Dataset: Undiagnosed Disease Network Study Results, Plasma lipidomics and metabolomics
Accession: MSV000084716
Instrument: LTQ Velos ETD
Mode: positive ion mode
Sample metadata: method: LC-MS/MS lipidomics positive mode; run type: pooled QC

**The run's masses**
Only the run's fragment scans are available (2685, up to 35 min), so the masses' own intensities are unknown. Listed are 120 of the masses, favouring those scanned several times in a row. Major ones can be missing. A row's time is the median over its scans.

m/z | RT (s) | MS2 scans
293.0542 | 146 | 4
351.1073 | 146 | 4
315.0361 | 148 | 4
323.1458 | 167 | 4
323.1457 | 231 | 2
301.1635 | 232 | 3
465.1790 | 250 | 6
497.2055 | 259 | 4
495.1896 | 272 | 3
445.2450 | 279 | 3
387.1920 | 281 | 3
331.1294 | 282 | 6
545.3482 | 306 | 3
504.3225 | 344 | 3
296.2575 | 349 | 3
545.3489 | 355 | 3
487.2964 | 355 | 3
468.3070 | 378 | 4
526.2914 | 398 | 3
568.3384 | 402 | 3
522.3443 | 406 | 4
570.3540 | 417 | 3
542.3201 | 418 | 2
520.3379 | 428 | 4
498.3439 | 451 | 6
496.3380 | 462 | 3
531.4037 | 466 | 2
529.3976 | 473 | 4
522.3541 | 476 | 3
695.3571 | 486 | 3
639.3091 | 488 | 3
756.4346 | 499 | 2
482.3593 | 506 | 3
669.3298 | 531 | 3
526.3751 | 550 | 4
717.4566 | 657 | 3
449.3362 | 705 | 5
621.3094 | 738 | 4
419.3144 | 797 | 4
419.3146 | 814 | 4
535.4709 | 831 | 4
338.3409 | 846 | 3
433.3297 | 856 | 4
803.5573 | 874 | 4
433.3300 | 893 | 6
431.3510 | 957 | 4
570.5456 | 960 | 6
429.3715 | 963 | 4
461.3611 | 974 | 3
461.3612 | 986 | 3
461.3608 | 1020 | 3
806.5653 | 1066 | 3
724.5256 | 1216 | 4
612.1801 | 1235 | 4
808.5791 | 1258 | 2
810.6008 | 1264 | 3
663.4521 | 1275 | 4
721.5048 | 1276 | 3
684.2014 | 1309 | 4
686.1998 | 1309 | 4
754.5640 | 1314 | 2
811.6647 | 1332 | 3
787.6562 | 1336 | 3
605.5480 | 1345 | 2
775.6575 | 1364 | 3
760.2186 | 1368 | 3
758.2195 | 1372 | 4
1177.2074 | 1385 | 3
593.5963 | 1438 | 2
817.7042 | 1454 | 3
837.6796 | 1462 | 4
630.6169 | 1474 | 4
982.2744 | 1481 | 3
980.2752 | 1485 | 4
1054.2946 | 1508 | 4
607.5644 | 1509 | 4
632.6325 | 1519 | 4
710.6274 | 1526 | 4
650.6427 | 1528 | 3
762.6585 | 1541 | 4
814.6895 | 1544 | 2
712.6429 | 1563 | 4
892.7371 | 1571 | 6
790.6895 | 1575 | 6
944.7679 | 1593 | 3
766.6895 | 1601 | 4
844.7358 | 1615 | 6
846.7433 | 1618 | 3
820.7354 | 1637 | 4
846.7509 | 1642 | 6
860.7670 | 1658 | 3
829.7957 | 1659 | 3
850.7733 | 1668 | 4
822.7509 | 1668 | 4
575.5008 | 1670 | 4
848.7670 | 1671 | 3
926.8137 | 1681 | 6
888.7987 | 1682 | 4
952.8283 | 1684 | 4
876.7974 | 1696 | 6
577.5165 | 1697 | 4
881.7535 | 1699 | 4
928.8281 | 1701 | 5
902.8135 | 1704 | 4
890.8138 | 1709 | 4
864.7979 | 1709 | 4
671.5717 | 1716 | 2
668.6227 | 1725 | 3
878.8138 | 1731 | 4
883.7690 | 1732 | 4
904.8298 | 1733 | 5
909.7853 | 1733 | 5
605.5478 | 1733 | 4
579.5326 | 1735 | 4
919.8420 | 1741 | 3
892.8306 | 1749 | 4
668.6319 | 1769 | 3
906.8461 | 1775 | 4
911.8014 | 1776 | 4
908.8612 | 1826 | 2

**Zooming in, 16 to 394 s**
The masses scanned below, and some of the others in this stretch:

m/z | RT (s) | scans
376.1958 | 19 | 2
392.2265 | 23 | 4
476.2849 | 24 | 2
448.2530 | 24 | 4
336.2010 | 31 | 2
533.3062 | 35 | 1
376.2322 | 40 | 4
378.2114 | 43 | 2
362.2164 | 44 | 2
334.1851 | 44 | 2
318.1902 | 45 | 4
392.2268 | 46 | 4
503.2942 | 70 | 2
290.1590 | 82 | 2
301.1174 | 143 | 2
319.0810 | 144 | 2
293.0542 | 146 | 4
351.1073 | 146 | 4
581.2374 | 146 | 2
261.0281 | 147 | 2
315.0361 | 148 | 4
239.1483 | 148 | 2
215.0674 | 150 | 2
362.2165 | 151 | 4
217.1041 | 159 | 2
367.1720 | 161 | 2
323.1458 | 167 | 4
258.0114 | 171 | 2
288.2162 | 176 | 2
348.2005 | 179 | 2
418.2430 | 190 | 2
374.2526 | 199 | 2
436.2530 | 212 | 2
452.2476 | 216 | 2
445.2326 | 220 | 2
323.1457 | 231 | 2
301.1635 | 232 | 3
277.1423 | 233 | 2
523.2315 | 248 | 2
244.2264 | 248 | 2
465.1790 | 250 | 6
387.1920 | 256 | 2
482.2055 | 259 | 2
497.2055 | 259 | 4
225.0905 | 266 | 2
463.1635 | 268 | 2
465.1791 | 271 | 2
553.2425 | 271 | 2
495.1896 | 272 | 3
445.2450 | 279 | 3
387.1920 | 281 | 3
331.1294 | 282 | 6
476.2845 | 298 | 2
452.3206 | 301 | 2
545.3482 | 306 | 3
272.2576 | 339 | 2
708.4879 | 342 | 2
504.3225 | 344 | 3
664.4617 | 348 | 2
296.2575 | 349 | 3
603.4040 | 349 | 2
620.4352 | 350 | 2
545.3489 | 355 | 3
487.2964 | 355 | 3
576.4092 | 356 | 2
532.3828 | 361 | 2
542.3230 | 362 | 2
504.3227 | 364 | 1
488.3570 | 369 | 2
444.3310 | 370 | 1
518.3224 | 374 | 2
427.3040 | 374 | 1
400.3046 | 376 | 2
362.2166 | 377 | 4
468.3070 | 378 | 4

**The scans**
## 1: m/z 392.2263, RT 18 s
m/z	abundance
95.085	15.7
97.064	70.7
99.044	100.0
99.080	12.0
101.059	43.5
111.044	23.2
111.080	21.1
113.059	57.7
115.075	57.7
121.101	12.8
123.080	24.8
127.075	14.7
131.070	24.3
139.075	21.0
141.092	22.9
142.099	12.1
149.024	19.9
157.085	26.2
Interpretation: Tentative composition C18H34NO8+.
Peak formulas, by exact mass: 157.085 C8H13O3+; 149.024 C8H5O3+; 139.075 C8H11O2+; 131.070 C6H11O3+; 127.075 C7H11O2+; 123.080 C8H11O+; 121.101 C9H13+; 115.075 C6H11O2+; 113.059 C6H9O2+; 111.080 C7H11O+; 111.044 C6H7O2+; 101.059 C5H9O2+; 99.080 C6H11O+; 99.044 C5H7O2+; 97.064 C6H9O+; 95.085 C7H11+

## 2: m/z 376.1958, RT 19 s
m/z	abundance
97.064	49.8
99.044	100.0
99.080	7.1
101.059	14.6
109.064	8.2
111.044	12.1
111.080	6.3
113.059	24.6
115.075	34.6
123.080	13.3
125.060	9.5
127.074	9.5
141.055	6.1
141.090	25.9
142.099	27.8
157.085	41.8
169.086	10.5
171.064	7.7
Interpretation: Tentative composition C17H30NO8+. A better scan would help confirm this.
Peak formulas, by exact mass: 171.064 C8H11O4+; 169.086 C9H13O3+; 157.085 C8H13O3+; 141.090 C8H13O2+; 141.055 C7H9O3+; 127.074 C7H11O2+; 125.060 C7H9O2+; 123.080 C8H11O+; 115.075 C6H11O2+; 113.059 C6H9O2+; 111.080 C7H11O+; 111.044 C6H7O2+; 109.064 C7H9O+; 101.059 C5H9O2+; 99.080 C6H11O+; 99.044 C5H7O2+; 97.064 C6H9O+

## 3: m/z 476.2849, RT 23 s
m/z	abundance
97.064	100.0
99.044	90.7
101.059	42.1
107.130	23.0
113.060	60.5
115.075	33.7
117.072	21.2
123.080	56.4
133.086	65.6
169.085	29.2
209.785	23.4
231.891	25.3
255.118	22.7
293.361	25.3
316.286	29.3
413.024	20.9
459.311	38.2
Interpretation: By mass alone: 133.086 C6H13O3+, 123.080 C8H11O+, 115.075 C6H11O2+, 113.060 C6H9O2+, 99.044 C5H7O2+, 97.064 C6H9O+.

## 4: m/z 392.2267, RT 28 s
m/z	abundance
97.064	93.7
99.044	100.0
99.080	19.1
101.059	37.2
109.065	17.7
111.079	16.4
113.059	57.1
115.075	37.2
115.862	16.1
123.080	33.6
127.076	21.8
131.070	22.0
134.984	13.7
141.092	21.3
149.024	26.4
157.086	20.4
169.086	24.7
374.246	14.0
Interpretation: Tentative composition C18H34NO8+.
Peak formulas, by exact mass: 169.086 C9H13O3+; 157.086 C8H13O3+; 149.024 C8H5O3+; 141.092 C8H13O2+; 131.070 C6H11O3+; 127.076 C7H11O2+; 123.080 C8H11O+; 115.075 C6H11O2+; 113.059 C6H9O2+; 111.079 C7H11O+; 109.065 C7H9O+; 101.059 C5H9O2+; 99.080 C6H11O+; 99.044 C5H7O2+; 97.064 C6H9O+

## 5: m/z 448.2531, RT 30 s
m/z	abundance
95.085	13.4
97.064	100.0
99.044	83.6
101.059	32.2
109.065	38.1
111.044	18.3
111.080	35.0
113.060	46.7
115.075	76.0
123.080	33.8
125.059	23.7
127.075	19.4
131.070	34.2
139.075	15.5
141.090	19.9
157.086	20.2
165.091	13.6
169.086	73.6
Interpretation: Tentative composition C21H38NO9+.
Peak formulas, by exact mass: 169.086 C9H13O3+; 165.091 C10H13O2+; 157.086 C8H13O3+; 141.090 C8H13O2+; 139.075 C8H11O2+; 131.070 C6H11O3+; 127.075 C7H11O2+; 125.059 C7H9O2+; 123.080 C8H11O+; 115.075 C6H11O2+; 113.060 C6H9O2+; 111.080 C7H11O+; 111.044 C6H7O2+; 109.065 C7H9O+; 101.059 C5H9O2+; 99.044 C5H7O2+; 97.064 C6H9O+; 95.085 C7H11+

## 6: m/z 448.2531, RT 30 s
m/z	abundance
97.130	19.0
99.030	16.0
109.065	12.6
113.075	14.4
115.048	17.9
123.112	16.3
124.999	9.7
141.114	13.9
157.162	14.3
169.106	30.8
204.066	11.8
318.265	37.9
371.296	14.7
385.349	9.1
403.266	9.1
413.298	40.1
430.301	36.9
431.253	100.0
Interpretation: By mass alone: 109.065 C7H9O+.

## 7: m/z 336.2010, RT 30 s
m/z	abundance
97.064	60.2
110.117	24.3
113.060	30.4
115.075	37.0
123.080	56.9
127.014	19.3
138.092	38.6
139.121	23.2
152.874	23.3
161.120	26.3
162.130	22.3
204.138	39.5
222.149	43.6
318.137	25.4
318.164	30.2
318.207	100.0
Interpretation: Tentative composition C15H30NO7+. Another ion of the same compound would help confirm this.
Peak formulas, by exact mass: 222.149 C13H20NO2+; 204.138 C13H18NO+; 161.120 C11H15N+•; 138.092 C8H12NO+; 123.080 C8H11O+; 115.075 C6H11O2+; 113.060 C6H9O2+; 97.064 C6H9O+

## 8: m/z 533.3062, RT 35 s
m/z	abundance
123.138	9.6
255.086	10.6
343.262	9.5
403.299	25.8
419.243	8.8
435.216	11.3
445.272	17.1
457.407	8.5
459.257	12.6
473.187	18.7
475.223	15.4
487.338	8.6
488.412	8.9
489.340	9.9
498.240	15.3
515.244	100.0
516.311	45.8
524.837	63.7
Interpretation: Tentative composition C28H46NaO8+. A better scan would help confirm this. Some main peaks are unassigned, so the spectrum may be mixed.

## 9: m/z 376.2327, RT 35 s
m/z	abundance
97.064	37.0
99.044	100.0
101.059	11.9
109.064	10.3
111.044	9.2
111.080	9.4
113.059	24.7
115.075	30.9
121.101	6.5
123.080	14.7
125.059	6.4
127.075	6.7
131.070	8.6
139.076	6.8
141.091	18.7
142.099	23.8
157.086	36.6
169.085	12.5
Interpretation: Ranked ion formulas (unconfirmed): C18H34NO7+, score 0.59. Under C18H34NO7+: fragment formulas: 169.085 C9H13O3+, 157.086 C8H13O3+, 141.091 C8H13O2+, 139.076 C8H11O2+, 131.070 C6H11O3+, 127.075 C7H11O2+, 125.059 C7H9O2+, 123.080 C8H11O+, 121.101 C9H13+, 115.075 C6H11O2+, 113.059 C6H9O2+, 111.080 C7H11O+, 111.044 C6H7O2+, 109.064 C7H9O+, 101.059 C5H9O2+, 99.044 C5H7O2+, 97.064 C6H9O+.

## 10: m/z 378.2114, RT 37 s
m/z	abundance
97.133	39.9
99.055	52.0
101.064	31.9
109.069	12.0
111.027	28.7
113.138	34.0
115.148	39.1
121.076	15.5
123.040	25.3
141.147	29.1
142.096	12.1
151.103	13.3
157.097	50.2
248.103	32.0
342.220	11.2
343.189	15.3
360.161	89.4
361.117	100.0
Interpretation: By mass alone: 157.097 C7H13N2O2+, 121.076 C7H9N2+, 115.148 C8H19+, 99.055 C4H7N2O+.

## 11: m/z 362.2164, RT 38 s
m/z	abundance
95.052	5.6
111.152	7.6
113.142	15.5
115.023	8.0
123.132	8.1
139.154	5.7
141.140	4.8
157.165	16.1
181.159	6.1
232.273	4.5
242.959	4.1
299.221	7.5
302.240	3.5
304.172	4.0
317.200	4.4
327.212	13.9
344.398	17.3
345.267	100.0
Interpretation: The ion is C17H32NO7+. A better scan would help confirm this. Some main peaks are unassigned, so the spectrum may be mixed.

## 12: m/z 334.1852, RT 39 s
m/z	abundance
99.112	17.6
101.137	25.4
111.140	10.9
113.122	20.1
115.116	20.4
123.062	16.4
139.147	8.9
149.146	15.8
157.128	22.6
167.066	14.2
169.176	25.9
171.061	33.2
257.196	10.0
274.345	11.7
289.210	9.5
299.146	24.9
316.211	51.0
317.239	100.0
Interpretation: Tentative composition C15H28NO7+. A better scan would help confirm this. Some main peaks are unassigned, so the spectrum may be mixed.

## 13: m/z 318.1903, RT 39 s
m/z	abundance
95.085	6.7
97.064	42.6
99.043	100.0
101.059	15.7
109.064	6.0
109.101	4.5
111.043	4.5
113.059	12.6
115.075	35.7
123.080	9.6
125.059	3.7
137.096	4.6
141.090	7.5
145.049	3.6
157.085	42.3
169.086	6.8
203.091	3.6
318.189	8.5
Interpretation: Likely formula C15H24O6 ([M+NH4]+, ion C15H28NO6+).
Peak formulas, by exact mass: 318.189 precursor; 169.086 C9H13O3+; 157.085 C8H13O3+; 141.090 C8H13O2+; 137.096 C9H13O+; 123.080 C8H11O+; 115.075 C6H11O2+; 113.059 C6H9O2+; 111.043 C6H7O2+; 109.101 C8H13+; 109.064 C7H9O+; 101.059 C5H9O2+; 99.043 C5H7O2+; 97.064 C6H9O+; 95.085 C7H11+
Structure candidates for C15H24O6 [M+NH4]+, most likely first: CC=COC1C(C2COC(C)(C)O2)OC2OC(C)(C)OC21 (0.11); something else (0.89)

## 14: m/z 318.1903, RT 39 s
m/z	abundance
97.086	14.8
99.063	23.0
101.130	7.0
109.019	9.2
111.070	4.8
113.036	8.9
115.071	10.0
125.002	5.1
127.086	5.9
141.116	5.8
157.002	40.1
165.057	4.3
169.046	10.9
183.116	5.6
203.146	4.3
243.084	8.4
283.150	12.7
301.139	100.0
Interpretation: The ion is C15H28NO6+. A better scan would help confirm this. Some main peaks are unassigned, so the spectrum may be mixed.

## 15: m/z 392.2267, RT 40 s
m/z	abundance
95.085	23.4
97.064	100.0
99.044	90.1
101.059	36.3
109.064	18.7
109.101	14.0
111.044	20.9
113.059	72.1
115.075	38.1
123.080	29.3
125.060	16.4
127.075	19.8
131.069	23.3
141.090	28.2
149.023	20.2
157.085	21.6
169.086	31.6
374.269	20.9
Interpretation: Tentative composition C18H34NO8+.
Peak formulas, by exact mass: 169.086 C9H13O3+; 157.085 C8H13O3+; 149.023 C8H5O3+; 141.090 C8H13O2+; 131.069 C6H11O3+; 127.075 C7H11O2+; 125.060 C7H9O2+; 123.080 C8H11O+; 115.075 C6H11O2+; 113.059 C6H9O2+; 111.044 C6H7O2+; 109.101 C8H13+; 109.064 C7H9O+; 101.059 C5H9O2+; 99.044 C5H7O2+; 97.064 C6H9O+; 95.085 C7H11+

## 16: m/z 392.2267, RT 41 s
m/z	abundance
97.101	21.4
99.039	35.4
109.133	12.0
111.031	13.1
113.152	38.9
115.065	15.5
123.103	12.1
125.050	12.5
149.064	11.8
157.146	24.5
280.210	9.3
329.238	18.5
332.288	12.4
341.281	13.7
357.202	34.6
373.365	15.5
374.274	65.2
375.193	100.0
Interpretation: By mass alone: 97.101 C7H13+.

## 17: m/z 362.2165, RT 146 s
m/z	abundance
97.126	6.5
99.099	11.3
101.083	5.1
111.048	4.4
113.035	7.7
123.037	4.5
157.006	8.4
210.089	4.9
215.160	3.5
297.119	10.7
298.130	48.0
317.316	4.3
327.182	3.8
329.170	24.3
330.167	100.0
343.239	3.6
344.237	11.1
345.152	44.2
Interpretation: The ion is C17H32NO7+. A better scan would help confirm this. Some main peaks are unassigned, so the spectrum may be mixed.

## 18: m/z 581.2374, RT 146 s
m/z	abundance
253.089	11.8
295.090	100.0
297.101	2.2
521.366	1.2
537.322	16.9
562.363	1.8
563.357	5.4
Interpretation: Tentative composition C33H33N4O6+. A better scan would help confirm this.

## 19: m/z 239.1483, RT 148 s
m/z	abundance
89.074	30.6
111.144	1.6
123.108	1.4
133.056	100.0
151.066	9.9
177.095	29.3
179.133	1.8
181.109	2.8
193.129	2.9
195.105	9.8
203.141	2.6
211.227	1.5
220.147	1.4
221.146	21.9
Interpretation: The ion is C10H23O6+. A better scan would help confirm this. Some main peaks are unassigned, so the spectrum may be mixed.

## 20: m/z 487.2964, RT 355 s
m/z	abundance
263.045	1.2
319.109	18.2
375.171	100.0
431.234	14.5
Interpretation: [M+H]+ of C29H43O4P; best candidate, uncertain: CC(C)(C)c1cc2c(c(C(C)(C)C)c1)OP(=O)(O)Oc1c(cc(C(C)(C)C)cc1C(C)(C)C)C2.
Peak formulas, by exact mass: 431.234 C25H36O4P+ loss of C4H8; 375.171 C21H28O4P+; 319.109 C17H20O4P+
Structure candidates for C29H43O4P [M+H]+, most likely first: CC(C)(C)c1cc2c(c(C(C)(C)C)c1)OP(=O)(O)Oc1c(cc(C(C)(C)C)cc1C(C)(C)C)C2 (0.54); CC(C)(C)c1ccc2c(C(C)(C)C)c1Cc1c(C(C)(C)C)ccc(c1C(C)(C)C)OP(=O)(O)O2 (0.04); COP1(=O)Oc2c(cc(C(C)(C)C)cc2C(C)(C)C)-c2cc(C(C)(C)C)cc(C(C)(C)C)c2O1 (0.04); CC(C)(C)c1cc2c(c(C(C)(C)C)c1)Cc1c(cc(C(C)(C)C)cc1C(C)(C)C)OP(=O)(O)O2 (0.04); something else (0.34)

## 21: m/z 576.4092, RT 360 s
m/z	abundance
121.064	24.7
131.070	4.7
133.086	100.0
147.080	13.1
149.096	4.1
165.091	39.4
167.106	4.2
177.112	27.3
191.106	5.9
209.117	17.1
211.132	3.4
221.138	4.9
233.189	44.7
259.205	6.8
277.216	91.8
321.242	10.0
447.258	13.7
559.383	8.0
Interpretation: [M+NH4]+ of C30H54O9; best candidate, uncertain: Anapoe-X-114, CC(C)(C)CC(C)(C)c1ccc(OCCOCCOCCOCCOCCOCCOCCOCCO)cc1.
Peak formulas, by exact mass: 559.383 C30H55O9+ loss of NH3; 447.258 C22H39O9+; 277.216 C18H29O2+; 259.205 C18H27O+; 233.189 C16H25O+; 221.138 C10H21O5+; 209.117 C12H17O3+; 191.106 C12H15O2+; 177.112 C8H17O4+; 167.106 C10H15O2+; 165.091 C10H13O2+; 149.096 C10H13O+; 147.080 C10H11O+; 133.086 C6H13O3+; 131.070 C6H11O3+; 121.064 C8H9O+
Structure candidates for C30H54O9 [M+NH4]+, most likely first: Anapoe-X-114, CC(C)(C)CC(C)(C)c1ccc(OCCOCCOCCOCCOCCOCCOCCOCCO)cc1 (0.61); something else (0.39)

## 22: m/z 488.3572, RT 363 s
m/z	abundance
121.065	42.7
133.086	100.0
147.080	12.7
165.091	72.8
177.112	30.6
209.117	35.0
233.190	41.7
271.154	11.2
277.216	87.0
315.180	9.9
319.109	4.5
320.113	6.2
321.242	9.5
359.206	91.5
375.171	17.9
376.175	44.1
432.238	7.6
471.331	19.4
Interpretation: Likely CC(C)(C)CC(C)(C)c1ccc(OCCOCCOCCOCCOCCOCCO)cc1 (C26H46O7, [M+NH4]+). Class: Benzene and substituted derivatives.
Peak formulas, by exact mass: 471.331 C26H47O7+ loss of NH3; 359.206 C18H31O7+; 315.180 C16H27O6+; 271.154 C14H23O5+; 233.190 C16H25O+; 209.117 C12H17O3+; 165.091 C10H13O2+; 147.080 C10H11O+; 121.065 C8H9O+
Structure candidates for C26H46O7 [M+NH4]+, most likely first: CC(C)(C)CC(C)(C)c1ccc(OCCOCCOCCOCCOCCOCCO)cc1 (0.72); something else (0.28)

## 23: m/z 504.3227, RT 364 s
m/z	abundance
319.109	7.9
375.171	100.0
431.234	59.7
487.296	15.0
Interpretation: Tentative composition C29H47NO4P+.
Peak formulas, by exact mass: 487.296 C29H44O4P+ loss of NH3; 431.234 C25H36O4P+ loss of C4H11N; 375.171 C21H28O4P+; 319.109 C17H20O4P+
Structure candidates for C29H43O4P [M+NH4]+, most likely first: CC(C)(C)c1cc2c(c(C(C)(C)C)c1)OP(=O)(O)Oc1c(cc(C(C)(C)C)cc1C(C)(C)C)C2 (0.47); something else (0.53)

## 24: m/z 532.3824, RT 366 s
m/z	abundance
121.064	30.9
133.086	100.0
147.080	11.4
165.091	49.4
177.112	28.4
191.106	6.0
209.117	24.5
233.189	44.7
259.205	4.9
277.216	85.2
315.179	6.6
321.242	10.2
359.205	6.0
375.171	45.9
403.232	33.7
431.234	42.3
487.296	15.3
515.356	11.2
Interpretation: Likely CC(C)(C)CC(C)(C)c1ccc(OCCOCCOCCOCCOCCOCCOCCO)cc1 (C28H50O8, [M+NH4]+). Class: Benzene and substituted derivatives.
Peak formulas, by exact mass: 515.356 C28H51O8+ loss of NH3; 403.232 C20H35O8+; 359.205 C18H31O7+; 315.179 C16H27O6+; 277.216 C18H29O2+; 259.205 C18H27O+; 233.189 C16H25O+; 209.117 C12H17O3+; 191.106 C12H15O2+; 165.091 C10H13O2+; 147.080 C10H11O+; 121.064 C8H9O+
Structure candidates for C28H50O8 [M+NH4]+, most likely first: CC(C)(C)CC(C)(C)c1ccc(OCCOCCOCCOCCOCCOCCOCCO)cc1 (0.73); something else (0.27)

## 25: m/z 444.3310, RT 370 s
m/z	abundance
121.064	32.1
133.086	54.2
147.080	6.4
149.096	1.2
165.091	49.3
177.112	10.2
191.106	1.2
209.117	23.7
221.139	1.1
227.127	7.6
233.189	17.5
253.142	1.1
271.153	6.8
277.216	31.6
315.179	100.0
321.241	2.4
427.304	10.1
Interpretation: Likely CC(C)(C)CC(C)(C)c1ccc(OCCOCCOCCOCCOCCO)cc1 (C24H42O6, [M+NH4]+). Class: Benzene and substituted derivatives.
Peak formulas, by exact mass: 427.304 C24H43O6+ loss of NH3; 315.179 C16H27O6+; 271.153 C14H23O5+; 233.189 C16H25O+; 227.127 C12H19O4+; 209.117 C12H17O3+; 165.091 C10H13O2+; 147.080 C10H11O+; 121.064 C8H9O+
Structure candidates for C24H42O6 [M+NH4]+, most likely first: CC(C)(C)CC(C)(C)c1ccc(OCCOCCOCCOCCOCCO)cc1 (0.75); something else (0.25)

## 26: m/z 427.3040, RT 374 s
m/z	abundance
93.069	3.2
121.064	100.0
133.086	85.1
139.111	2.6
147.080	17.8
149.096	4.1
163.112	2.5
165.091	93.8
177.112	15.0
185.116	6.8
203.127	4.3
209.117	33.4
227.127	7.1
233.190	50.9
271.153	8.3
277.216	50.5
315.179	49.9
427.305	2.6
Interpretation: Elutes with scan 25, and together they fit one molecule, C24H42O6, as [M+NH4]+ there and [M+H]+ here. [M+H]+ of C24H42O6; best candidate, uncertain: CC(C)(C)CC(C)(C)c1ccc(OCCOCCOCCOCCOCCO)cc1.
Peak formulas, by exact mass: 427.305 precursor; 315.179 C16H27O6+; 277.216 C18H29O2+; 271.153 C14H23O5+; 233.190 C16H25O+; 227.127 C12H19O4+; 209.117 C12H17O3+; 203.127 C10H19O4+; 185.116 C10H17O3+; 165.091 C10H13O2+; 149.096 C10H13O+; 147.080 C10H11O+; 121.064 C8H9O+
Structure candidates for C24H42O6 [M+H]+, most likely first: CC(C)(C)CC(C)(C)c1ccc(OCCOCCOCCOCCOCCO)cc1 (0.69); CCCCCC(C)(C)c1ccc(OCCOCCOCCOCCOCCO)cc1 (0.04); something else (0.27)

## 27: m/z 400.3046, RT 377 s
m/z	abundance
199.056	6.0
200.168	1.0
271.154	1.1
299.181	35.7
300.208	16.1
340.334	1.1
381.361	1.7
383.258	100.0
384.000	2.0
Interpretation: Tentative composition C22H42NO5+. A better scan would help confirm this. Some main peaks are unassigned, so the spectrum may be mixed.

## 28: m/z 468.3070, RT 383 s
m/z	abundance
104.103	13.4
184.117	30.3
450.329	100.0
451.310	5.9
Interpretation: Tentative composition C22H47NO7P+. Some main peaks are unassigned, so the spectrum may be mixed.

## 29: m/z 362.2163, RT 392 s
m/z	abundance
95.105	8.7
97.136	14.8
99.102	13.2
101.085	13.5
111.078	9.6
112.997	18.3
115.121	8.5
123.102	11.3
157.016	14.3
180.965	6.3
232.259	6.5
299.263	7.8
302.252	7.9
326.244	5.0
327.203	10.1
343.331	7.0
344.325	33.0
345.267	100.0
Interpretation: The ion is C17H32NO7+. A better scan would help confirm this.

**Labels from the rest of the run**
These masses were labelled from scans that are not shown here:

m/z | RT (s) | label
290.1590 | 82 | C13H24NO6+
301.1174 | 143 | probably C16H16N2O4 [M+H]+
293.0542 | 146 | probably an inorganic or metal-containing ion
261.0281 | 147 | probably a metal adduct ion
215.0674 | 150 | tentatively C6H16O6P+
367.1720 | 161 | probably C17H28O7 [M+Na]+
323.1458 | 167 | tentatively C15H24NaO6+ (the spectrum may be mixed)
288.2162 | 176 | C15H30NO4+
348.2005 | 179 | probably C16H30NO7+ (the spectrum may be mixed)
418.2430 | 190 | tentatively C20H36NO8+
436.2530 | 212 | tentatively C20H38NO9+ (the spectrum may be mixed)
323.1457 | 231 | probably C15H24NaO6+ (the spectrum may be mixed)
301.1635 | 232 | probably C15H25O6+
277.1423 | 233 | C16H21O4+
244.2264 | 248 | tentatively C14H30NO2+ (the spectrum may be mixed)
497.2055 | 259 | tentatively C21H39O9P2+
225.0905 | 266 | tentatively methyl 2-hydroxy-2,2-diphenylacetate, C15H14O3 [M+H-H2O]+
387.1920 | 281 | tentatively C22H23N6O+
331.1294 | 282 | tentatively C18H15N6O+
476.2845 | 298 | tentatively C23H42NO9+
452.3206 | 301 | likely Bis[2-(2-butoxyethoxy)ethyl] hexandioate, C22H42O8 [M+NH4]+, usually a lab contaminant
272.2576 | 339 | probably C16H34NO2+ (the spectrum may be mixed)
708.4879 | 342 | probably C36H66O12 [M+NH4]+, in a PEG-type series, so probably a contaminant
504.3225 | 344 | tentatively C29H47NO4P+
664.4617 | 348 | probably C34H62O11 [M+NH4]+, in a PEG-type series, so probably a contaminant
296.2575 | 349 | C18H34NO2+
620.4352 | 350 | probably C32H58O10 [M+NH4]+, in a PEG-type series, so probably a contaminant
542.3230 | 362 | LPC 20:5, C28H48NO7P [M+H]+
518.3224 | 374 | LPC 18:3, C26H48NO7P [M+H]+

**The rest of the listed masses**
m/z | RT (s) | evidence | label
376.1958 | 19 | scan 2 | tentatively C17H30NO8+
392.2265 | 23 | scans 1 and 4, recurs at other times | tentatively C18H34NO8+ (perhaps background, or a peak's tail)
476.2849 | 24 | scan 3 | unlabelled
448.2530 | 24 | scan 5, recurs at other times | tentatively C21H38NO9+ (perhaps background, or a peak's tail)
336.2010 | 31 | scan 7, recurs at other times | tentatively C15H30NO7+ (perhaps background, or a peak's tail)
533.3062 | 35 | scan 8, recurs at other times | tentatively C28H46NaO8+ (the spectrum may be mixed) (perhaps background, or a peak's tail)
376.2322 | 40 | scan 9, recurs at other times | unlabelled (perhaps background, or a peak's tail)
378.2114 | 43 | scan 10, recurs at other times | unlabelled (perhaps background, or a peak's tail)
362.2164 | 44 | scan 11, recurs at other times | probably C17H32NO7+ (the spectrum may be mixed) (perhaps background, or a peak's tail)
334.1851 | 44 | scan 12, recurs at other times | tentatively C15H28NO7+ (the spectrum may be mixed) (perhaps background, or a peak's tail)
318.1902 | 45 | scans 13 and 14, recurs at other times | probably C15H24O6 [M+NH4]+ (perhaps background, or a peak's tail)
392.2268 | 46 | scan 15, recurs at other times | tentatively C18H34NO8+ (perhaps background, or a peak's tail)
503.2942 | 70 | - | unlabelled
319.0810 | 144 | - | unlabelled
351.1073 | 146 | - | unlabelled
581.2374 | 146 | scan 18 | tentatively C33H33N4O6+
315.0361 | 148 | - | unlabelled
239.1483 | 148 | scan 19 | probably C10H23O6+ (the spectrum may be mixed)
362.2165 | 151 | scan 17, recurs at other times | probably C17H32NO7+ (the spectrum may be mixed) (perhaps background, or a peak's tail)
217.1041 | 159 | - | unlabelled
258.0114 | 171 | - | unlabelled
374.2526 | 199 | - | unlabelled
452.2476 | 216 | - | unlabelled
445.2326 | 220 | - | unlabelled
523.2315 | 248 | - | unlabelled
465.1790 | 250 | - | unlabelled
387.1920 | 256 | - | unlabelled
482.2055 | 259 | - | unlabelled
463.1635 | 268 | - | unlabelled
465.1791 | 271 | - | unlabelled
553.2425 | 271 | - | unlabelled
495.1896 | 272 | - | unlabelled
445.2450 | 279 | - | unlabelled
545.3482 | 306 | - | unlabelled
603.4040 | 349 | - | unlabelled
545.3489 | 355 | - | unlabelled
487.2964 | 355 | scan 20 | tentatively CC(C)(C)c1cc2c(c(C(C)(C)C)c1)OP(=O)(O)Oc1c(cc(C(C)(C)C)cc1C(C)(C)C)C2, C29H43O4P [M+H]+, usually a lab contaminant
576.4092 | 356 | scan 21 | tentatively Anapoe-X-114, C30H54O9 [M+NH4]+, usually a lab contaminant
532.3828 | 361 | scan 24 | likely CC(C)(C)CC(C)(C)c1ccc(OCCOCCOCCOCCOCCOCCOCCO)cc1, C28H50O8 [M+NH4]+, usually a lab contaminant
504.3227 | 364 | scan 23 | tentatively C29H47NO4P+
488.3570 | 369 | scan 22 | likely CC(C)(C)CC(C)(C)c1ccc(OCCOCCOCCOCCOCCOCCO)cc1, C26H46O7 [M+NH4]+, usually a lab contaminant
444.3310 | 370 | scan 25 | likely CC(C)(C)CC(C)(C)c1ccc(OCCOCCOCCOCCOCCO)cc1, C24H42O6 [M+NH4]+, usually a lab contaminant
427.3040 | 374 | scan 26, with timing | probably [M+H]+ of the molecule that gives 444.3310 (likely CC(C)(C)CC(C)(C)c1ccc(OCCOCCOCCOCCOCCO)cc1), usually a lab contaminant
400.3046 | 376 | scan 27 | tentatively C22H42NO5+ (the spectrum may be mixed), in a PEG-type series, so probably a contaminant
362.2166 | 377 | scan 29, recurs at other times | probably C17H32NO7+ (perhaps background, or a peak's tail)
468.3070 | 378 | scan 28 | tentatively C22H47NO7P+ (the spectrum may be mixed)

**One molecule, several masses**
- At 370 s, 2 masses probably come from one molecule, likely CC(C)(C)CC(C)(C)c1ccc(OCCOCCOCCOCCOCCO)cc1 (C24H42O6), usually a lab contaminant: 444.3310 [M+NH4]+ and 427.3040 [M+H]+.